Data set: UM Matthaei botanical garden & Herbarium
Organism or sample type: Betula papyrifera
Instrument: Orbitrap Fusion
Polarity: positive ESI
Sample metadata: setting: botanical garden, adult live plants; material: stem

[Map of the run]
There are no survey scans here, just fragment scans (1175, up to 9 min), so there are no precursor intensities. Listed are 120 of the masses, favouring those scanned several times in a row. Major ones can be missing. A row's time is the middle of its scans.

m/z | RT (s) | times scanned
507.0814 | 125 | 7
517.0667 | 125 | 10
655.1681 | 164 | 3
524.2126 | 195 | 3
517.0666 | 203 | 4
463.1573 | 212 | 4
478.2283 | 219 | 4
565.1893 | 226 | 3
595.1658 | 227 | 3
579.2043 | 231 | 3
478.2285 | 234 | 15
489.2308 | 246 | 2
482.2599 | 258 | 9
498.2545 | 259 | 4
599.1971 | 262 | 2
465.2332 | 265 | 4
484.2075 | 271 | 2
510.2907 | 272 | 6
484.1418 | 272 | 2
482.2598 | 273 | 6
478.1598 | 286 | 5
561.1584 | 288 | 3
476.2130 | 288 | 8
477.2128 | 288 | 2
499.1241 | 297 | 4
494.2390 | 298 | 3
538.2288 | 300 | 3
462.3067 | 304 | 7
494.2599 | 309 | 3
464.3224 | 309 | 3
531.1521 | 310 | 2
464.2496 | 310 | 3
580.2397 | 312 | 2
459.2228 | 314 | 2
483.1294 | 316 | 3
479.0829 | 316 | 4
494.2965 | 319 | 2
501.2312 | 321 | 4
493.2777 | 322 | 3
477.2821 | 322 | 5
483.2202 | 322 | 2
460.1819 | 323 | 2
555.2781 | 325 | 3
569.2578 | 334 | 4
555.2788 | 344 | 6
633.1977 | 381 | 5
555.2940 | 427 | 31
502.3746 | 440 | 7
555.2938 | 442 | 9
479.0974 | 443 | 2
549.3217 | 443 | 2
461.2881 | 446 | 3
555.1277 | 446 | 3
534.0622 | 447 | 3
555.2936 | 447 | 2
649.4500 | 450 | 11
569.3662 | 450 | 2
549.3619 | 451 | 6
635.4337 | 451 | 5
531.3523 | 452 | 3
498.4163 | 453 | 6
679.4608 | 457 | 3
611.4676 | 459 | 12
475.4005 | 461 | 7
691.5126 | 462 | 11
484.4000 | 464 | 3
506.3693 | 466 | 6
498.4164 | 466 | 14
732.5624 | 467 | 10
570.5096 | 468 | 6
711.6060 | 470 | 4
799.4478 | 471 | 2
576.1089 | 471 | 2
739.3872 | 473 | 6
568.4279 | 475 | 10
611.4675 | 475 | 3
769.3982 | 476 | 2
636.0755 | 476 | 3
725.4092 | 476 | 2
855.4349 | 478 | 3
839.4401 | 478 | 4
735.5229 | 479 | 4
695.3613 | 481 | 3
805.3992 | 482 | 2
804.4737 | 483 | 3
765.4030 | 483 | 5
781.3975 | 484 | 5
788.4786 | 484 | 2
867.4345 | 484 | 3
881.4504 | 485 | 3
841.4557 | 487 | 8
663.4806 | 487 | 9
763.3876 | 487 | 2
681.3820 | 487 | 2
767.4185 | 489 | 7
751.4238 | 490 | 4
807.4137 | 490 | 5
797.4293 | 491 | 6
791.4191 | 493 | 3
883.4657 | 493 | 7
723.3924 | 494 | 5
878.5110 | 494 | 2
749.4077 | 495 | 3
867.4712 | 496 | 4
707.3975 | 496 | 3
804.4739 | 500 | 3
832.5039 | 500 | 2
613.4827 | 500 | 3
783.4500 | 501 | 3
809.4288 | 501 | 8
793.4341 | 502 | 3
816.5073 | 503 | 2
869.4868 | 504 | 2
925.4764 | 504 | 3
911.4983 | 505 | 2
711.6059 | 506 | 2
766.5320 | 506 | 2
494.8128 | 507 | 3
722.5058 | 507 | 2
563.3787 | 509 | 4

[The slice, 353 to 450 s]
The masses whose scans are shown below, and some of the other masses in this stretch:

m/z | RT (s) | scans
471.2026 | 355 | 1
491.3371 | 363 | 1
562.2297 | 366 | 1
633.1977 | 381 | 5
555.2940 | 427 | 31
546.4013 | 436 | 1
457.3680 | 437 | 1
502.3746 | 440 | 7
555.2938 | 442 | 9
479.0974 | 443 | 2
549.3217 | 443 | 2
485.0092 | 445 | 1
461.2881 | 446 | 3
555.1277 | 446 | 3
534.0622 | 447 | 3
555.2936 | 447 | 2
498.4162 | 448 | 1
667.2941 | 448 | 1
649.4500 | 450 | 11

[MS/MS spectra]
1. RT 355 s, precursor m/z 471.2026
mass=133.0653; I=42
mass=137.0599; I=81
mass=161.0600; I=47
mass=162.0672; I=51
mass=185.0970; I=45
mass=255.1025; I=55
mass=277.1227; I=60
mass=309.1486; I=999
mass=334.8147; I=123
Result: Neutral losses: C6H10O5 to 309.1486. Candidate ion formulas, none certain: C26H31O8+ 0.69. If C26H31O8+: fragments: 309.1486 C20H21O3+, 277.1227 C19H17O2+, 255.1025 C16H15O3+, 185.0970 C13H13O+, 161.0600 C10H9O2+, 137.0599 C8H9O2+, 133.0653 C9H9O+.

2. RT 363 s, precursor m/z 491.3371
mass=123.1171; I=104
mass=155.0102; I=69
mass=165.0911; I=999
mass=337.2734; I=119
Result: C29H47O6+; most likely C29H46O6 as [M+H]+. No structure assigned. Confidence 0.76. Likely class: Prenol lipids.
Peak assignments:
123.1171 = C9H15+
165.0911 = C10H13O2+
337.2734 = C21H37O3+
Possible structures for C29H46O6 [M+H]+ (probability):
Cc1c(C)c2c(c(C)c1O)CCC(C)(CCCC(C)CCCC(C)CCCC(C(=O)O)C(=O)O)O2 (in silico): 9%
Cc1c(C)c2c(c(C)c1O)CCC(C)(CCCC(C)CCCC(CCCC(C)C(=O)O)C(=O)O)O2 (in silico): 4%
Cc1c(C)c2c(c(C)c1O)CCC(C)(CCCC(CCCC(C)CCCC(C)C(=O)O)C(=O)O)O2 (in silico): 3%
other: 84%

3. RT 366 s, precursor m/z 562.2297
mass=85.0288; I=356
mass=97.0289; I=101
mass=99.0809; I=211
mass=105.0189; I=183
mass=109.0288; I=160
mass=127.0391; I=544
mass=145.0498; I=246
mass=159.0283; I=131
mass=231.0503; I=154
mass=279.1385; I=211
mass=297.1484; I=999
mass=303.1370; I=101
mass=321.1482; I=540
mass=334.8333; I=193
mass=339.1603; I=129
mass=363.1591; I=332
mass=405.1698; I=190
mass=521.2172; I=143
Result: C28H36NO11+; most likely C28H32O11 as [M+NH4]+. No structure assigned. Confidence 0.97.
Peak assignments:
85.0288 = C4H5O2+
97.0289 = C5H5O2+
99.0809 = C6H11O+
105.0189 = C3H5O4+
109.0288 = C6H5O2+
127.0391 = C6H7O3+
145.0498 = C6H9O4+
159.0283 = C6H7O5+
231.0503 = C9H11O7+
279.1385 = C19H19O2+
297.1484 = C19H21O3+
303.1370 = C21H19O2+
321.1482 = C21H21O3+
339.1603 = C21H23O4+
363.1591 = C23H23O4+
405.1698 = C25H25O5+

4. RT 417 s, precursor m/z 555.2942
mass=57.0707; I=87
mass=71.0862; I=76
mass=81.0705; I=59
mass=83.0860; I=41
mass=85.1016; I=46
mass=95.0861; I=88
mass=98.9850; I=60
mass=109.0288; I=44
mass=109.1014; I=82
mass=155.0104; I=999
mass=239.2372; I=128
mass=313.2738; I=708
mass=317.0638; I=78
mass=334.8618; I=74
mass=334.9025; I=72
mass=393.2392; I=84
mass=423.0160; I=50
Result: Likely the lipid LPI 16:0 (C25H49O12P, [M+H-H2O]+). Confidence 0.71.
Peak assignments:
57.0707 = C4H9+
71.0862 = C5H11+
81.0705 = C6H9+
83.0860 = C6H11+
85.1016 = C6H13+
95.0861 = C7H11+
98.9850 = H4O4P+
109.0288 = C6H5O2+
109.1014 = C8H13+
155.0104 = C3H8O5P+
239.2372 = C16H31O+
313.2738 = C19H37O3+
317.0638 = C9H18O10P+
393.2392 = C19H38O6P+

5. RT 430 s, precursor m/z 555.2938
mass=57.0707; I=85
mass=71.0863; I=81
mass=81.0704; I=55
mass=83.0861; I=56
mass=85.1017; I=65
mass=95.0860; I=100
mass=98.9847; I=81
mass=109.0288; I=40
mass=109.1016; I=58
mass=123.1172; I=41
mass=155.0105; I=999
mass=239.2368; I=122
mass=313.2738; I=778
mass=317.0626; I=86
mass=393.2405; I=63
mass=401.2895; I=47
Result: Likely the lipid LPI 16:0 (C25H49O12P, [M+H-H2O]+). Confidence 0.72.
Peak assignments:
57.0707 = C4H9+
71.0863 = C5H11+
81.0704 = C6H9+
83.0861 = C6H11+
85.1017 = C6H13+
95.0860 = C7H11+
98.9847 = H4O4P+
109.0288 = C6H5O2+
109.1016 = C8H13+
123.1172 = C9H15+
155.0105 = C3H8O5P+
239.2368 = C16H31O+
313.2738 = C19H37O3+
317.0626 = C9H18O10P+
393.2405 = C19H38O6P+
401.2895 = C22H41O6+

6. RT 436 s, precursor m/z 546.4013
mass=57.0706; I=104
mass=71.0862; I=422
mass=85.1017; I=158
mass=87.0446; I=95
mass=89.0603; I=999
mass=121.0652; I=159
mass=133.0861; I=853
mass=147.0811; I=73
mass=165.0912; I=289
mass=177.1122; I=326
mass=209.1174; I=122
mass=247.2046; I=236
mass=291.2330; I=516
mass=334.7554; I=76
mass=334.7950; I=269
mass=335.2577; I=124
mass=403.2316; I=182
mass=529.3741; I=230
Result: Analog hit: Nonoxynol-9 | CCCCCCCCCc1ccc(OCCOCCOCCOCCOCCOCCOCCOCCOCCO)cc1 | [M+NH4]+ | delta -88.0524 | -C4H8O2. Formula C29H52O8, [M+NH4]+. The link is tentative.
Peak assignments:
57.0706 = C4H9+
71.0862 = C5H11+
85.1017 = C6H13+
87.0446 = C4H7O2+
121.0652 = C8H9O+
147.0811 = C10H11O+
165.0912 = C10H13O2+
209.1174 = C12H17O3+
247.2046 = C17H27O+
291.2330 = C19H31O2+
403.2316 = C20H35O8+
529.3741 = C29H53O8+ (NH3 lost)

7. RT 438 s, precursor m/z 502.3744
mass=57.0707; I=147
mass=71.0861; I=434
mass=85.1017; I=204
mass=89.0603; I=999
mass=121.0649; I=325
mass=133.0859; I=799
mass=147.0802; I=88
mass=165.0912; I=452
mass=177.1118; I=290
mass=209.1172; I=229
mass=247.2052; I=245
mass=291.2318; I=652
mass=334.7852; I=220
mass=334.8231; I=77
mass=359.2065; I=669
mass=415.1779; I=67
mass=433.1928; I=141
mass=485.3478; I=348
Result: C27H52NO7+; most likely C27H48O7 as [M+NH4]+. No structure assigned. Confidence 0.96. Likely class: Benzene and substituted derivatives.
Peak assignments:
57.0707 = C4H9+
71.0861 = C5H11+
85.1017 = C6H13+
121.0649 = C8H9O+
147.0802 = C10H11O+
165.0912 = C10H13O2+
209.1172 = C12H17O3+
247.2052 = C17H27O+
359.2065 = C18H31O7+
485.3478 = C27H49O7+ (NH3 lost)
Possible structures for C27H48O7 [M+NH4]+ (probability):
CCCCCCC(C)(C)c1ccc(OCCOCCOCCOCCOCCOCCO)cc1: 21%
CCCCCCCCCc1ccc(OCCOCCOCCOCCOCCOCCO)cc1: 14%
other: 65%

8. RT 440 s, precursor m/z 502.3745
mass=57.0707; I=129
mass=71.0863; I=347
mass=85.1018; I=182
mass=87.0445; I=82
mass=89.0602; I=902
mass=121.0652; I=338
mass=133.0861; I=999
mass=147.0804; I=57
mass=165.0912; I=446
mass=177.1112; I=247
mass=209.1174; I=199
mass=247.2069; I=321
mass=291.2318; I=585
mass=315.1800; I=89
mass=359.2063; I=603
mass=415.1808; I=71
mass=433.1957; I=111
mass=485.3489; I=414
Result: C27H52NO7+; most likely C27H48O7 as [M+NH4]+. No structure assigned. Confidence 0.97. Likely class: Benzene and substituted derivatives.
Peak assignments:
57.0707 = C4H9+
71.0863 = C5H11+
85.1018 = C6H13+
87.0445 = C4H7O2+
121.0652 = C8H9O+
147.0804 = C10H11O+
165.0912 = C10H13O2+
209.1174 = C12H17O3+
247.2069 = C17H27O+
315.1800 = C16H27O6+
359.2063 = C18H31O7+
485.3489 = C27H49O7+ (NH3 lost)
Possible structures for C27H48O7 [M+NH4]+ (probability):
CCCCCCC(C)(C)c1ccc(OCCOCCOCCOCCOCCOCCO)cc1: 21%
CCCCCCCCCc1ccc(OCCOCCOCCOCCOCCOCCO)cc1: 14%
other: 65%

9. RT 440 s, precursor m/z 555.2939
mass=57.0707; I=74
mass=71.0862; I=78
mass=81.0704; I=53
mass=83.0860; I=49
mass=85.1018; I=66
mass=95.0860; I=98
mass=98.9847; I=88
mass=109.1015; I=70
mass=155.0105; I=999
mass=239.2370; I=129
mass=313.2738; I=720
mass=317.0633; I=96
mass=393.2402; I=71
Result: Likely the lipid LPI 16:0 (C25H49O12P, [M+H-H2O]+). Confidence 0.72.
Peak assignments:
57.0707 = C4H9+
71.0862 = C5H11+
81.0704 = C6H9+
83.0860 = C6H11+
85.1018 = C6H13+
95.0860 = C7H11+
98.9847 = H4O4P+
109.1015 = C8H13+
155.0105 = C3H8O5P+
239.2370 = C16H31O+
313.2738 = C19H37O3+
317.0633 = C9H18O10P+
393.2402 = C19H38O6P+

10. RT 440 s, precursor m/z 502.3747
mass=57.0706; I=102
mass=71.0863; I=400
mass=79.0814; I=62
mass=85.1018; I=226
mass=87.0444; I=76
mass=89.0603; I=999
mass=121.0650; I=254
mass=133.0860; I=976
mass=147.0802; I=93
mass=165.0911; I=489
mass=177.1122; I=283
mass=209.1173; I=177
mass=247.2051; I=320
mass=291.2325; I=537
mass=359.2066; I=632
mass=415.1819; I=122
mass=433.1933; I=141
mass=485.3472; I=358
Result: C27H52NO7+; most likely C27H48O7 as [M+NH4]+. No structure assigned. Confidence 0.97. Likely class: Benzene and substituted derivatives.
Peak assignments:
57.0706 = C4H9+
71.0863 = C5H11+
85.1018 = C6H13+
87.0444 = C4H7O2+
121.0650 = C8H9O+
147.0802 = C10H11O+
165.0911 = C10H13O2+
209.1173 = C12H17O3+
247.2051 = C17H27O+
359.2066 = C18H31O7+
485.3472 = C27H49O7+ (NH3 lost)
Possible structures for C27H48O7 [M+NH4]+ (probability):
CCCCCCC(C)(C)c1ccc(OCCOCCOCCOCCOCCOCCO)cc1: 21%
CCCCCCCCCc1ccc(OCCOCCOCCOCCOCCOCCO)cc1: 14%
other: 65%

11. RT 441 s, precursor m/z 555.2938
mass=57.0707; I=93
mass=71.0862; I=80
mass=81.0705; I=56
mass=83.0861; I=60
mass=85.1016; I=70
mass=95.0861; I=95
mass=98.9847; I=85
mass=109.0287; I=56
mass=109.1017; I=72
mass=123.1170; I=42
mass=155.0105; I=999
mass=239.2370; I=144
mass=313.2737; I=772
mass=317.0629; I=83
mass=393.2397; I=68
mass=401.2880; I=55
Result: Likely the lipid LPI 16:0 (C25H49O12P, [M+H-H2O]+). Confidence 0.72.
Peak assignments:
57.0707 = C4H9+
71.0862 = C5H11+
81.0705 = C6H9+
83.0861 = C6H11+
85.1016 = C6H13+
95.0861 = C7H11+
98.9847 = H4O4P+
109.0287 = C6H5O2+
109.1017 = C8H13+
123.1170 = C9H15+
155.0105 = C3H8O5P+
239.2370 = C16H31O+
313.2737 = C19H37O3+
317.0629 = C9H18O10P+
393.2397 = C19H38O6P+

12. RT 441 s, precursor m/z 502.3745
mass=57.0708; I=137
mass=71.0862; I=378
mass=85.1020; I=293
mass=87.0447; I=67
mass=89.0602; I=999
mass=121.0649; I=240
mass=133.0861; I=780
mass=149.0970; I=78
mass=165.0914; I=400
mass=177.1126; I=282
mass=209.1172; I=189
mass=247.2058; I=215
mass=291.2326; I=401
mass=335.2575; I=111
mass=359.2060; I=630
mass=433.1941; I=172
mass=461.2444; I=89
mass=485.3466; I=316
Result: C27H52NO7+; most likely C27H48O7 as [M+NH4]+. No structure assigned. Confidence 0.97.
Peak assignments:
57.0708 = C4H9+
71.0862 = C5H11+
85.1020 = C6H13+
87.0447 = C4H7O2+
121.0649 = C8H9O+
149.0970 = C10H13O+
165.0914 = C10H13O2+
209.1172 = C12H17O3+
247.2058 = C17H27O+
359.2060 = C18H31O7+
485.3466 = C27H49O7+ (NH3 lost)
Possible structures for C27H48O7 [M+NH4]+ (probability):
CCCCCCC(C)(C)c1ccc(OCCOCCOCCOCCOCCOCCO)cc1: 21%
CCCCCCCCCc1ccc(OCCOCCOCCOCCOCCOCCO)cc1: 14%
other: 65%

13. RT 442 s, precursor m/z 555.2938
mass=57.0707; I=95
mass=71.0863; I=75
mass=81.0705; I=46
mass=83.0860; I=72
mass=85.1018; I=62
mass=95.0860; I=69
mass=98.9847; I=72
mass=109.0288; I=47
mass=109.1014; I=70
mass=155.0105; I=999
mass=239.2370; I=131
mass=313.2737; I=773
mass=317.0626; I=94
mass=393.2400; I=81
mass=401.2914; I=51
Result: Likely the lipid LPI 16:0 (C25H49O12P, [M+H-H2O]+). Confidence 0.72.
Peak assignments:
57.0707 = C4H9+
71.0863 = C5H11+
81.0705 = C6H9+
83.0860 = C6H11+
85.1018 = C6H13+
95.0860 = C7H11+
98.9847 = H4O4P+
109.0288 = C6H5O2+
109.1014 = C8H13+
155.0105 = C3H8O5P+
239.2370 = C16H31O+
313.2737 = C19H37O3+
317.0626 = C9H18O10P+
393.2400 = C19H38O6P+
401.2914 = C22H41O6+

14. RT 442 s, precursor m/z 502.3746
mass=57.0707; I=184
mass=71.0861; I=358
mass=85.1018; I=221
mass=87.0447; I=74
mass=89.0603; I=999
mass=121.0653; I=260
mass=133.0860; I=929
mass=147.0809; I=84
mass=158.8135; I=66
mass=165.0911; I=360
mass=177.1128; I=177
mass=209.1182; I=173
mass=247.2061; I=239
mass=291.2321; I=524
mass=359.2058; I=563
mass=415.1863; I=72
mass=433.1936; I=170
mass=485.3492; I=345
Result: C27H52NO7+; most likely C27H48O7 as [M+NH4]+. No structure assigned. Confidence 0.97. Likely class: Benzene and substituted derivatives.
Peak assignments:
57.0707 = C4H9+
71.0861 = C5H11+
85.1018 = C6H13+
87.0447 = C4H7O2+
121.0653 = C8H9O+
147.0809 = C10H11O+
165.0911 = C10H13O2+
209.1182 = C12H17O3+
247.2061 = C17H27O+
359.2058 = C18H31O7+
485.3492 = C27H49O7+ (NH3 lost)
Possible structures for C27H48O7 [M+NH4]+ (probability):
CCCCCCC(C)(C)c1ccc(OCCOCCOCCOCCOCCOCCO)cc1: 21%
CCCCCCCCCc1ccc(OCCOCCOCCOCCOCCOCCO)cc1: 14%
other: 65%

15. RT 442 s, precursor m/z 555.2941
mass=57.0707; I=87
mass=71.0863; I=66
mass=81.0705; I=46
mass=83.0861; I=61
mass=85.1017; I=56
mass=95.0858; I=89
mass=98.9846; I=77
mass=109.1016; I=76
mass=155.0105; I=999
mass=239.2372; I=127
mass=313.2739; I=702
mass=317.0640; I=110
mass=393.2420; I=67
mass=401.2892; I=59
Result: Likely the lipid LPI 16:0 (C25H49O12P, [M+H-H2O]+). Confidence 0.72.
Peak assignments:
57.0707 = C4H9+
71.0863 = C5H11+
81.0705 = C6H9+
83.0861 = C6H11+
85.1017 = C6H13+
95.0858 = C7H11+
98.9846 = H4O4P+
109.1016 = C8H13+
155.0105 = C3H8O5P+
239.2372 = C16H31O+
313.2739 = C19H37O3+
317.0640 = C9H18O10P+
393.2420 = C19H38O6P+
401.2892 = C22H41O6+

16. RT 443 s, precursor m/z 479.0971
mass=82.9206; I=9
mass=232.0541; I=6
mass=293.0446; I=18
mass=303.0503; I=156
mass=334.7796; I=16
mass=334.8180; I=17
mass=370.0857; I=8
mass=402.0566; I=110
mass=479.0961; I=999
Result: Candidate ion formulas, none certain: C25H19O10+ 0.61. The first would be C25H18O10 as [M+H]+. If C25H19O10+: peaks explained: 303.0503 C15H11O7+, 293.0446 C17H9O5+.

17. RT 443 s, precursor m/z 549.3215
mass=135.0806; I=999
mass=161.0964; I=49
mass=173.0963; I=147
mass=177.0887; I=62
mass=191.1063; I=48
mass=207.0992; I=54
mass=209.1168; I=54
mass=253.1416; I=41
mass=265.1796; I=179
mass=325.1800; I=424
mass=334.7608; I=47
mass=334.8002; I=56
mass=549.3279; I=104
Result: Tentative composition C34H45O6+. Confidence 0.54.
Peak assignments:
135.0806 = C9H11O+
161.0964 = C11H13O+
173.0963 = C12H13O+
191.1063 = C12H15O2+
209.1168 = C12H17O3+
265.1796 = C16H25O3+
325.1800 = C21H25O3+
549.3279 = C34H45O6+ (precursor)

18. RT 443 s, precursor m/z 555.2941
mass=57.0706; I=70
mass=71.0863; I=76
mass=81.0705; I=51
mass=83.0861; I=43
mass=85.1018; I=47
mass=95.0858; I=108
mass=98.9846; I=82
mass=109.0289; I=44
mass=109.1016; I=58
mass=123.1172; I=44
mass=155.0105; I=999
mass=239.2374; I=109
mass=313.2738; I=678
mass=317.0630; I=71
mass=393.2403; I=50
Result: Likely the lipid LPI 16:0 (C25H49O12P, [M+H-H2O]+). Confidence 0.72.
Peak assignments:
57.0706 = C4H9+
71.0863 = C5H11+
81.0705 = C6H9+
83.0861 = C6H11+
85.1018 = C6H13+
95.0858 = C7H11+
98.9846 = H4O4P+
109.0289 = C6H5O2+
109.1016 = C8H13+
123.1172 = C9H15+
155.0105 = C3H8O5P+
239.2374 = C16H31O+
313.2738 = C19H37O3+
317.0630 = C9H18O10P+
393.2403 = C19H38O6P+

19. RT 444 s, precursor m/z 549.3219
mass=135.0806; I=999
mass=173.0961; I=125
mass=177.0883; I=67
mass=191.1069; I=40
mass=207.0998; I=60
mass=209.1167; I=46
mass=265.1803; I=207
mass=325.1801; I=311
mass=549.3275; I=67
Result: Tentative composition C34H45O6+. Confidence 0.54.
Peak assignments:
135.0806 = C9H11O+
173.0961 = C12H13O+
191.1069 = C12H15O2+
209.1167 = C12H17O3+
265.1803 = C16H25O3+
325.1801 = C21H25O3+
549.3275 = C34H45O6+ (precursor)

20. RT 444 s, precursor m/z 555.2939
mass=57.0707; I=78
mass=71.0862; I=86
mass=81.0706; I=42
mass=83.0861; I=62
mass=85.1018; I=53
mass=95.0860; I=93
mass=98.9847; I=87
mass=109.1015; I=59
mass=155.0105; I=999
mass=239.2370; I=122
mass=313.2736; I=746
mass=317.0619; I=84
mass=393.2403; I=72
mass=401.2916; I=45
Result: Likely the lipid LPI 16:0 (C25H49O12P, [M+H-H2O]+). Confidence 0.72.
Peak assignments:
57.0707 = C4H9+
71.0862 = C5H11+
81.0706 = C6H9+
83.0861 = C6H11+
85.1018 = C6H13+
95.0860 = C7H11+
98.9847 = H4O4P+
109.1015 = C8H13+
155.0105 = C3H8O5P+
239.2370 = C16H31O+
313.2736 = C19H37O3+
317.0619 = C9H18O10P+
393.2403 = C19H38O6P+
401.2916 = C22H41O6+

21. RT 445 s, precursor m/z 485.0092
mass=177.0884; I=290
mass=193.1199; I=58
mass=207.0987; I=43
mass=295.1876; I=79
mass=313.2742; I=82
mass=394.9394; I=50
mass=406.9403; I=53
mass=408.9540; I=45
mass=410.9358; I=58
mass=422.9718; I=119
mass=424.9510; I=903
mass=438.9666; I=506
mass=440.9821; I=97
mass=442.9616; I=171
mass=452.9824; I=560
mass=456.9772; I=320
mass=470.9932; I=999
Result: Likely inorganic or metal-containing ion. Confidence 0.80.

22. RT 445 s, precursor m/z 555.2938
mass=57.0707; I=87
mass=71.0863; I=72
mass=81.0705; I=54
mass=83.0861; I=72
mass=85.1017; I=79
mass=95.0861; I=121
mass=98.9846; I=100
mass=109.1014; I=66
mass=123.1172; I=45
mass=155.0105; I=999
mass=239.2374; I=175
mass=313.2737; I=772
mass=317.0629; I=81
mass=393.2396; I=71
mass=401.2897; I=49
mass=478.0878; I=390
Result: Likely the lipid LPI 16:0 (C25H49O12P, [M+H-H2O]+). Confidence 0.72.
Peak assignments:
57.0707 = C4H9+
71.0863 = C5H11+
81.0705 = C6H9+
83.0861 = C6H11+
85.1017 = C6H13+
95.0861 = C7H11+
98.9846 = H4O4P+
109.1014 = C8H13+
123.1172 = C9H15+
155.0105 = C3H8O5P+
239.2374 = C16H31O+
313.2737 = C19H37O3+
317.0629 = C9H18O10P+
393.2396 = C19H38O6P+
401.2897 = C22H41O6+

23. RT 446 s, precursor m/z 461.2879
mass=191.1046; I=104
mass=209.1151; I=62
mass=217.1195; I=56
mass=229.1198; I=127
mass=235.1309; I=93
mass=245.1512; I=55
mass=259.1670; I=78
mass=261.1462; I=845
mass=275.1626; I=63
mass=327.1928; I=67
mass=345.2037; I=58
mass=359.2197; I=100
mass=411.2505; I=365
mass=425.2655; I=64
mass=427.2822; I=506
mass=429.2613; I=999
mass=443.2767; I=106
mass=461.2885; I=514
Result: C25H42NaO6+; most likely C25H42O6 as [M+Na]+. No structure assigned. Confidence 0.94.
Peak assignments:
191.1046 = C10H16NaO2+
209.1151 = C10H18NaO3+
217.1195 = C12H18NaO2+
229.1198 = C13H18NaO2+
235.1309 = C12H20NaO3+
245.1512 = C14H22NaO2+
259.1670 = C15H24NaO2+
261.1462 = C14H22NaO3+
275.1626 = C15H24NaO3+
327.1928 = C19H28NaO3+
345.2037 = C19H30NaO4+
359.2197 = C20H32NaO4+
429.2613 = C24H38NaO5+ (CH4O lost)
443.2767 = C25H40NaO5+ (H2O lost)
461.2885 = C25H42NaO6+ (precursor)
Possible structures for C25H42O6 [M+Na]+ (probability):
COC(=O)C(C)C1CCC(C)(CCC=C(C)CCC(=O)C(C)(C)CCCC(C)=O)OO1: 10%
Herboxidiene, COC(C(C)O)C(C)C1OC1(C)CC(C)C=CC=C(C)C1OC(CC(=O)O)CCC1C: 5%
other: 85%

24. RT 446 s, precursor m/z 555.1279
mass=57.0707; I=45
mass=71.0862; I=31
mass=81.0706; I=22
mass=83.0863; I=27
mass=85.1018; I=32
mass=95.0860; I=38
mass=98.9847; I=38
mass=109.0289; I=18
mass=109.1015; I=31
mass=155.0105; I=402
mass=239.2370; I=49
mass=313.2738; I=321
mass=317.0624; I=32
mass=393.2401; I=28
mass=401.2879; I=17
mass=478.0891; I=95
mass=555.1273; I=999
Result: By mass alone: 109.1015 C8H13+, 95.0860 C7H11+, 85.1018 C6H13+, 83.0863 C6H11+, 81.0706 C6H9+, 71.0862 C5H11+, 57.0707 C4H9+.

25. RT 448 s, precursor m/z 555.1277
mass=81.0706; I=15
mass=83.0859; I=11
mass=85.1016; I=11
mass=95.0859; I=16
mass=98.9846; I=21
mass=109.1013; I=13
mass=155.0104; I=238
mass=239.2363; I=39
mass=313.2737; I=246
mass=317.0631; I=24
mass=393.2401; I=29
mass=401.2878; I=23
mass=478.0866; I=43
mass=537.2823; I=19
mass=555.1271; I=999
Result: Tentative composition C31H23O10+. A better scan would help confirm this.

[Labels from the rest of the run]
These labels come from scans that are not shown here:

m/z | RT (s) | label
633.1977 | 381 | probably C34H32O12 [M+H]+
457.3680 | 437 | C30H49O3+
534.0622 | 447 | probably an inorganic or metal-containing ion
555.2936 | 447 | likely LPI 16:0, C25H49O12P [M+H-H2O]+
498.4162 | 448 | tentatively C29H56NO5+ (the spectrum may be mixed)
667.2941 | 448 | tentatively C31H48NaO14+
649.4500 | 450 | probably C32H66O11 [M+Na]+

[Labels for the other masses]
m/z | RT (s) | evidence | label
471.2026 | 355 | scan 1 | unknown
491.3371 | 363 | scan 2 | probably C29H46O6 [M+H]+
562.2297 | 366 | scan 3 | probably C28H32O11 [M+NH4]+
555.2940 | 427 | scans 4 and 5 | likely LPI 16:0, C25H49O12P [M+H-H2O]+
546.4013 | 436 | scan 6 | probably C29H52O8 [M+NH4]+
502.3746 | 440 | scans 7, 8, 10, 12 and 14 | probably C27H48O7 [M+NH4]+
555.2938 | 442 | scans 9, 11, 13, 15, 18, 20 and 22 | likely LPI 16:0, C25H49O12P [M+H-H2O]+
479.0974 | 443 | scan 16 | unknown
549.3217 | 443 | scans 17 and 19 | tentatively C34H45O6+
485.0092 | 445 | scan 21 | probably an inorganic or metal-containing ion
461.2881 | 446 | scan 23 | probably C25H42O6 [M+Na]+
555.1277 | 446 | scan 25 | tentatively C31H23O10+